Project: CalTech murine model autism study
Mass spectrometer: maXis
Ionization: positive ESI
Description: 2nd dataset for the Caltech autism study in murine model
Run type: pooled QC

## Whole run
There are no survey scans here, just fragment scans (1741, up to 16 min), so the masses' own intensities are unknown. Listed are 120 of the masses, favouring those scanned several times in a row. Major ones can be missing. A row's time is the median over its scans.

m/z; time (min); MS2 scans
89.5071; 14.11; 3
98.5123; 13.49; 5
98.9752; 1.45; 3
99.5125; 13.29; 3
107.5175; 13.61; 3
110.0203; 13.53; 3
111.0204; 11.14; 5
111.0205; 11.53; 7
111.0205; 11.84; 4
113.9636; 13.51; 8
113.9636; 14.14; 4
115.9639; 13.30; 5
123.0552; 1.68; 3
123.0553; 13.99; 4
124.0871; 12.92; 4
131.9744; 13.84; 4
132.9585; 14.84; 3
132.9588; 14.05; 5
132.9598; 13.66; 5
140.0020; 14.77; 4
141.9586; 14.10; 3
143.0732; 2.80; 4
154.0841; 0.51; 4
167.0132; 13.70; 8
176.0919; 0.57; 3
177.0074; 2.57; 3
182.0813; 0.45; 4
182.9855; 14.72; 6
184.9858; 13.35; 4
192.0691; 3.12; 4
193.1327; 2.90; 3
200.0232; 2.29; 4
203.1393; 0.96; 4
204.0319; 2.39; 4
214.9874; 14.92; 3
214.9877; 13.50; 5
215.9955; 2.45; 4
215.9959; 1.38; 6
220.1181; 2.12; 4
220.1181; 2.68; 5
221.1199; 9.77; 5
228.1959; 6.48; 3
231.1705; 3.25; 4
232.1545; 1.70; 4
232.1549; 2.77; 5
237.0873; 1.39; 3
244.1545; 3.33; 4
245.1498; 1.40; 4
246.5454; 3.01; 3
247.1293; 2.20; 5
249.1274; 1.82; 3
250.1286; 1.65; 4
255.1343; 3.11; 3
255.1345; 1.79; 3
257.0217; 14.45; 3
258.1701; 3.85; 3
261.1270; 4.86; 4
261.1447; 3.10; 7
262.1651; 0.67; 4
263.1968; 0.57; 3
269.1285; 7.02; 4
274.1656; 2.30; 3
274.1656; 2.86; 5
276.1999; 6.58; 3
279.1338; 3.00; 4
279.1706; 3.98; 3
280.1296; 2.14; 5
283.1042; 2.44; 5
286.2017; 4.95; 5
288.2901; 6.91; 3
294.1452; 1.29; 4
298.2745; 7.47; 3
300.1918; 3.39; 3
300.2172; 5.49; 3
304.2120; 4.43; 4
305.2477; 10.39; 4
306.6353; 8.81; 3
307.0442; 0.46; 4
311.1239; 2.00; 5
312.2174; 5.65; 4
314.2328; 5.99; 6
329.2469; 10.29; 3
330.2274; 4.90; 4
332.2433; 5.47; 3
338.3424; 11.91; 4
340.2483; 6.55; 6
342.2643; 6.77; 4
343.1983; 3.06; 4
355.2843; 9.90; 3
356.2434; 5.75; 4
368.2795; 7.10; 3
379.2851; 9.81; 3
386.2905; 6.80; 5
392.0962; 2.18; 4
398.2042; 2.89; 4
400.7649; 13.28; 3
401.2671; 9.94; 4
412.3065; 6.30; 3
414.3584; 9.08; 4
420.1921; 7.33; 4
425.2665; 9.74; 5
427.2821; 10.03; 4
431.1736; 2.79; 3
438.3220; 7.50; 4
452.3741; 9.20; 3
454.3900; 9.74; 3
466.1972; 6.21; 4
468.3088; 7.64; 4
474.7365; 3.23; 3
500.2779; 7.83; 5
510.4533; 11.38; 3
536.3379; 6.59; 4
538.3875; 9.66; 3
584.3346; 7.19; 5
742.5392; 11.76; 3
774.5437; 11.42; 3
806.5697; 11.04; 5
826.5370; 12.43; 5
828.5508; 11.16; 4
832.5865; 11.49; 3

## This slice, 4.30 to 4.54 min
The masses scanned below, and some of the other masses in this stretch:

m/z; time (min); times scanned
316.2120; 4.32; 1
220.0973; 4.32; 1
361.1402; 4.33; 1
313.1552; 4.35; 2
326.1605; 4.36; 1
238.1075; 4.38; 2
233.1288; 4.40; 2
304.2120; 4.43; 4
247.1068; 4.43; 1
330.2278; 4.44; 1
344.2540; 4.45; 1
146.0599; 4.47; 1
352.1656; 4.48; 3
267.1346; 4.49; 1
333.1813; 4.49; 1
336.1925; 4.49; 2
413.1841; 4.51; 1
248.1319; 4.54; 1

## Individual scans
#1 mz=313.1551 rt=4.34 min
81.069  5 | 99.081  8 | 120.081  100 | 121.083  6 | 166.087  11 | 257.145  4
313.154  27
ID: Phe-Phe, NC(Cc1ccccc1)C(=O)NC(Cc1ccccc1)C(=O)O or a close isomer (C18H20N2O3, [M+H]+). Likely class: Carboxylic acids and derivatives.
Peak formulas, by exact mass:
m/z 99.081 C6H11O+
m/z 120.081 C8H10N+
m/z 166.087 C9H12NO2+
m/z 313.154 C18H21N2O3+ precursor

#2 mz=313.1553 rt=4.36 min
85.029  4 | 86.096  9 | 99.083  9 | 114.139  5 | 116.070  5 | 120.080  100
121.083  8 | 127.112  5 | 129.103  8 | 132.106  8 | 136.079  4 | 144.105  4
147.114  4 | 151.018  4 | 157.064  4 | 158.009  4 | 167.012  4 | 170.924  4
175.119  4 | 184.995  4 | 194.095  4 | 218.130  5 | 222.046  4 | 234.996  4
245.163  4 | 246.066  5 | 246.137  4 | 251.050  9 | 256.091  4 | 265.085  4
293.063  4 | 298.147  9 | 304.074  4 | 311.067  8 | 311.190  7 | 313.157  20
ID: Tentatively Phe-Phe, NC(Cc1ccccc1)C(=O)NC(Cc1ccccc1)C(=O)O or a related isomer (C18H20N2O3, [M+H]+).
Peak formulas, by exact mass:
m/z 85.029 C4H5O2+
m/z 86.096 C5H12N+
m/z 116.070 C5H10NO2+
m/z 120.080 C8H10N+
m/z 127.112 C8H15O+
m/z 129.103 C6H13N2O+
m/z 147.114 C6H15N2O2+
m/z 313.157 C18H21N2O3+ precursor

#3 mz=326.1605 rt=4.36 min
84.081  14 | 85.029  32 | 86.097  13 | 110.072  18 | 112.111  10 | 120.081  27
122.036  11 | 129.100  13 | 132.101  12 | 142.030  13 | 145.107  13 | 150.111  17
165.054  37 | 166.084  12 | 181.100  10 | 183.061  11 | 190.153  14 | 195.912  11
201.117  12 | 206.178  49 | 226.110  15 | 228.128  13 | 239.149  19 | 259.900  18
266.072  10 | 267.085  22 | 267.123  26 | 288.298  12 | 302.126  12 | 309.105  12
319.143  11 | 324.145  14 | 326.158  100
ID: Low-mass fragments fit 120.081 C8H10N+, 86.097 C5H12N+, 85.029 C4H5O2+, 84.081 C5H10N+.

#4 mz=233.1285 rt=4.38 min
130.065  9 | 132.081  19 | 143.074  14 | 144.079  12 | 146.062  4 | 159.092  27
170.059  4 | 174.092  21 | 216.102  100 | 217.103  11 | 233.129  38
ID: [M+H]+ of Tryptophan ethyl ester (C13H16N2O2); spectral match. CCOC(=O)C(N)Cc1c[nH]c2ccccc12 Regioisomers cannot be ruled out by MS2.
Peak formulas, by exact mass:
m/z 130.065 C9H8N+ indolylmethyl (quinolinium)
m/z 132.081 C9H10N+
m/z 143.074 C10H9N+•
m/z 159.092 C10H11N2+ tryptophan immonium
m/z 174.092 C11H12NO+ (C2H5NO lost)
m/z 216.102 C13H14NO2+ (NH3 lost)
m/z 233.129 C13H17N2O2+ precursor

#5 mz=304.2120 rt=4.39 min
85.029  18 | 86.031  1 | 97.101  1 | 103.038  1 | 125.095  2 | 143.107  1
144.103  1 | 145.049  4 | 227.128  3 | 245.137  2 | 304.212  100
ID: CAR 8:0;O, C15H29NO5, [M+H]+; acylcarnitine by its class-specific fragments. Only the carbons, unsaturation and extra oxygens of the chain are known.
Peak formulas, by exact mass:
m/z 85.029 C4H5O2+
m/z 125.095 C8H13O+
m/z 143.107 C8H15O2+
m/z 145.049 C6H9O4+
m/z 227.128 C12H19O4+
m/z 304.212 C15H30NO5+ precursor

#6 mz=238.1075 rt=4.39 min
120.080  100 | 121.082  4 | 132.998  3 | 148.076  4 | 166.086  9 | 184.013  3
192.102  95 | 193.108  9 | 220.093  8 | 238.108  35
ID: Ion C12H16NO4+, likely [M+H]+ of C12H15NO4; structure open. A better scan would help confirm this.
Structure candidates for C12H15NO4 [M+H]+, most likely first:
N-lactoyl-phenylalanine, CC(O)C(=O)NC(Cc1ccccc1)C(=O)O (25%)
none of these (75%)
Peak formulas, by exact mass:
m/z 120.080 C8H10N+
m/z 166.086 C9H12NO2+ (C3H4O2 lost)
m/z 192.102 C11H14NO2+ (CH2O2 lost)
m/z 238.108 C12H16NO4+ precursor

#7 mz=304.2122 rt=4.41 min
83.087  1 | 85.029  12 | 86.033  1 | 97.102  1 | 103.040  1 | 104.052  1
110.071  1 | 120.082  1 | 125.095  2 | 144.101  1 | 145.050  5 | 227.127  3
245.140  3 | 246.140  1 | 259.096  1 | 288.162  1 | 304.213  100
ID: Fragments are those of a acylcarnitine. Mass fits CAR 8:0;O, C15H29NO5, as [M+H]+. The places of the oxygens and of any double bond are not determined.
Peak formulas, by exact mass:
m/z 83.087 C6H11+
m/z 85.029 C4H5O2+
m/z 97.102 C7H13+
m/z 125.095 C8H13O+
m/z 145.050 C6H9O4+
m/z 227.127 C12H19O4+
m/z 304.213 C15H30NO5+ precursor

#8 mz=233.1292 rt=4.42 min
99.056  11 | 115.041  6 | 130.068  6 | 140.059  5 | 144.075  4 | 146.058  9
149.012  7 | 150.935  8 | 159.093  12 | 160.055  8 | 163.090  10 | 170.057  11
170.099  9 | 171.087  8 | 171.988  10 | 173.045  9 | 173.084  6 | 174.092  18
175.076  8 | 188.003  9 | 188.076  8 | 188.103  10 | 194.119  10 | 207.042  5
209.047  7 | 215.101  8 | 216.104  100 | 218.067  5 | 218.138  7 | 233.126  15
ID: Ion C13H17N2O2+, likely [M+H]+ of C13H16N2O2; structure open.

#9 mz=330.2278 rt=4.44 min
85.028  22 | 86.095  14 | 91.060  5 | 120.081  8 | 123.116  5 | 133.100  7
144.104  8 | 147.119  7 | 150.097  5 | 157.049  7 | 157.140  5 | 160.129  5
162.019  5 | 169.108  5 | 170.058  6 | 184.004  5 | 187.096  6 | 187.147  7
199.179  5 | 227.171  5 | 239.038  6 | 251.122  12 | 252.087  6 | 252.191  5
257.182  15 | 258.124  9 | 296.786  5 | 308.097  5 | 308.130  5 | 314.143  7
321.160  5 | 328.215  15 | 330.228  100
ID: Ion formula probably C17H32NO5+.

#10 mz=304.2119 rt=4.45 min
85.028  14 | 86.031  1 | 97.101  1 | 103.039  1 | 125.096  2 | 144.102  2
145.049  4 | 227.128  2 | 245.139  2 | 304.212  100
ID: Fragments are those of a acylcarnitine. Mass fits CAR 8:0;O, C15H29NO5, as [M+H]+.
Peak formulas, by exact mass:
m/z 85.028 C4H5O2+
m/z 97.101 C7H13+
m/z 103.039 C4H7O3+
m/z 125.096 C8H13O+
m/z 144.102 C7H14NO2+
m/z 145.049 C6H9O4+
m/z 227.128 C12H19O4+
m/z 245.139 C12H21O5+ (C3H9N lost)
m/z 304.212 C15H30NO5+ precursor

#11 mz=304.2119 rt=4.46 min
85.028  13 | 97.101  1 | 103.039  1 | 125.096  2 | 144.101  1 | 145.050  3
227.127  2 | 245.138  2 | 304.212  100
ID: acylcarnitine; CAR 8:0;O; C15H29NO5; [M+H]+.
Peak formulas, by exact mass:
m/z 85.028 C4H5O2+
m/z 97.101 C7H13+
m/z 103.039 C4H7O3+
m/z 125.096 C8H13O+
m/z 144.101 C7H14NO2+
m/z 145.050 C6H9O4+
m/z 245.138 C12H21O5+ (C3H9N lost)
m/z 304.212 C15H30NO5+ precursor

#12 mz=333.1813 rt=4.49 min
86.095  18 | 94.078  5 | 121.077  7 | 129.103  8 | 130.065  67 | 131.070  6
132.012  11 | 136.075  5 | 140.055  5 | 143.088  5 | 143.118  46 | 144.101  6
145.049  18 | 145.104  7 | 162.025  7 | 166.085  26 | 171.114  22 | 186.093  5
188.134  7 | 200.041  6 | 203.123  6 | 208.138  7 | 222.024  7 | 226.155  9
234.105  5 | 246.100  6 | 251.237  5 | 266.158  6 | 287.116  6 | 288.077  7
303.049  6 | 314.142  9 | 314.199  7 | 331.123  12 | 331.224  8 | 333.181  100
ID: Ion C18H25N2O4+, likely [M+H]+ of C18H24N2O4; structure open.
Peak formulas, by exact mass:
m/z 121.077 C7H9N2+
m/z 129.103 C6H13N2O+
m/z 130.065 C9H8N+
m/z 136.075 C8H10NO+
m/z 143.118 C7H15N2O+
m/z 145.049 C6H9O4+
m/z 171.114 C8H15N2O2+
m/z 333.181 C18H25N2O4+ precursor

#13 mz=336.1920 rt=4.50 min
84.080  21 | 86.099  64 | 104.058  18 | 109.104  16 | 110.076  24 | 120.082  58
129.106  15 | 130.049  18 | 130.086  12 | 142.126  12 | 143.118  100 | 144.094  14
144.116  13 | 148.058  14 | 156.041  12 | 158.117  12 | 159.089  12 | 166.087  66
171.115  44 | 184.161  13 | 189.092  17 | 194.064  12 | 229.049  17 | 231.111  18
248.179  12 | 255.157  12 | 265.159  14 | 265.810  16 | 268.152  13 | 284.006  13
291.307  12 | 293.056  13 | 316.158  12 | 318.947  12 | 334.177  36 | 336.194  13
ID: Ion C17H26N3O4+, likely [M+H]+ of C17H25N3O4; structure open.

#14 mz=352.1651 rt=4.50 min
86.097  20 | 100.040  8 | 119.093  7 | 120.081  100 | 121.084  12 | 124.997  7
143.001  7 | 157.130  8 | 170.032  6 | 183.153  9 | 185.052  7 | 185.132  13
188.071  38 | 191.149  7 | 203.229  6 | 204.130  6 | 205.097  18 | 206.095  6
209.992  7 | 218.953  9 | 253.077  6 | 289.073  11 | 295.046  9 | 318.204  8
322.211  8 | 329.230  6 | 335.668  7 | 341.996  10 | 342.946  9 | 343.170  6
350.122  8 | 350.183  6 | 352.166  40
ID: Tentatively H-phe-trp-oh, NC(Cc1ccccc1)C(=O)NC(Cc1c[nH]c2ccccc12)C(=O)O or a related isomer (C20H21N3O3, [M+H]+). Likely class: Carboxylic acids and derivatives.
Structure candidates for C20H21N3O3 [M+H]+, most likely first:
H-phe-trp-oh, NC(Cc1ccccc1)C(=O)NC(Cc1c[nH]c2ccccc12)C(=O)O (33%)
none of these (67%)
Peak formulas, by exact mass:
m/z 86.097 C5H12N+
m/z 120.081 C8H10N+
m/z 185.132 C14H17+
m/z 188.071 C11H10NO2+
m/z 205.097 C11H13N2O2+
m/z 352.166 C20H22N3O3+ precursor

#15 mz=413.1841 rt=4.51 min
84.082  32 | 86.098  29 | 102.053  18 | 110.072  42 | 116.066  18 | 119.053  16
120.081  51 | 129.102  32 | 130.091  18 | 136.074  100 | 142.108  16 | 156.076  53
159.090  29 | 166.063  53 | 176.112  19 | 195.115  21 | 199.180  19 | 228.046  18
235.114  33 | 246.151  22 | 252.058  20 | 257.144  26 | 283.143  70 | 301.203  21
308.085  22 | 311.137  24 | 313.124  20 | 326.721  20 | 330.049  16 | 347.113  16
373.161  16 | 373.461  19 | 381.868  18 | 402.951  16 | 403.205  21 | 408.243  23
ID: Low-mass fragments fit 142.108 C5H12N5+, 120.081 C8H10N+.

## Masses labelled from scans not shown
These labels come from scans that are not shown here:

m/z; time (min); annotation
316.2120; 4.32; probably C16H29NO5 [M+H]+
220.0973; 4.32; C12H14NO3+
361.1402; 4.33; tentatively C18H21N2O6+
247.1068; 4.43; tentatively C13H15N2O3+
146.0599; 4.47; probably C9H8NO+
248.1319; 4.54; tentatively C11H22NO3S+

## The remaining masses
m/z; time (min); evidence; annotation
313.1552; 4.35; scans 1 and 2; Phe-Phe or an isomer, C18H20N2O3 [M+H]+
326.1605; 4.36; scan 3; unassigned
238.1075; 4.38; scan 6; probably C12H15NO4 [M+H]+
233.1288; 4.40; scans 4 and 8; putatively Tryptophan ethyl ester, C13H16N2O2 [M+H]+
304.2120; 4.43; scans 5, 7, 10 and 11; CAR 8:0;O, C15H29NO5 [M+H]+
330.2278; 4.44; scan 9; tentatively C17H32NO5+
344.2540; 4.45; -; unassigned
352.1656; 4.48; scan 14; tentatively H-phe-trp-oh or an isomer, C20H21N3O3 [M+H]+
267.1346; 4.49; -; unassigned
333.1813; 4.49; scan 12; probably C18H24N2O4 [M+H]+
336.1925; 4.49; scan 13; probably C17H25N3O4 [M+H]+
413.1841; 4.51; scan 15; unassigned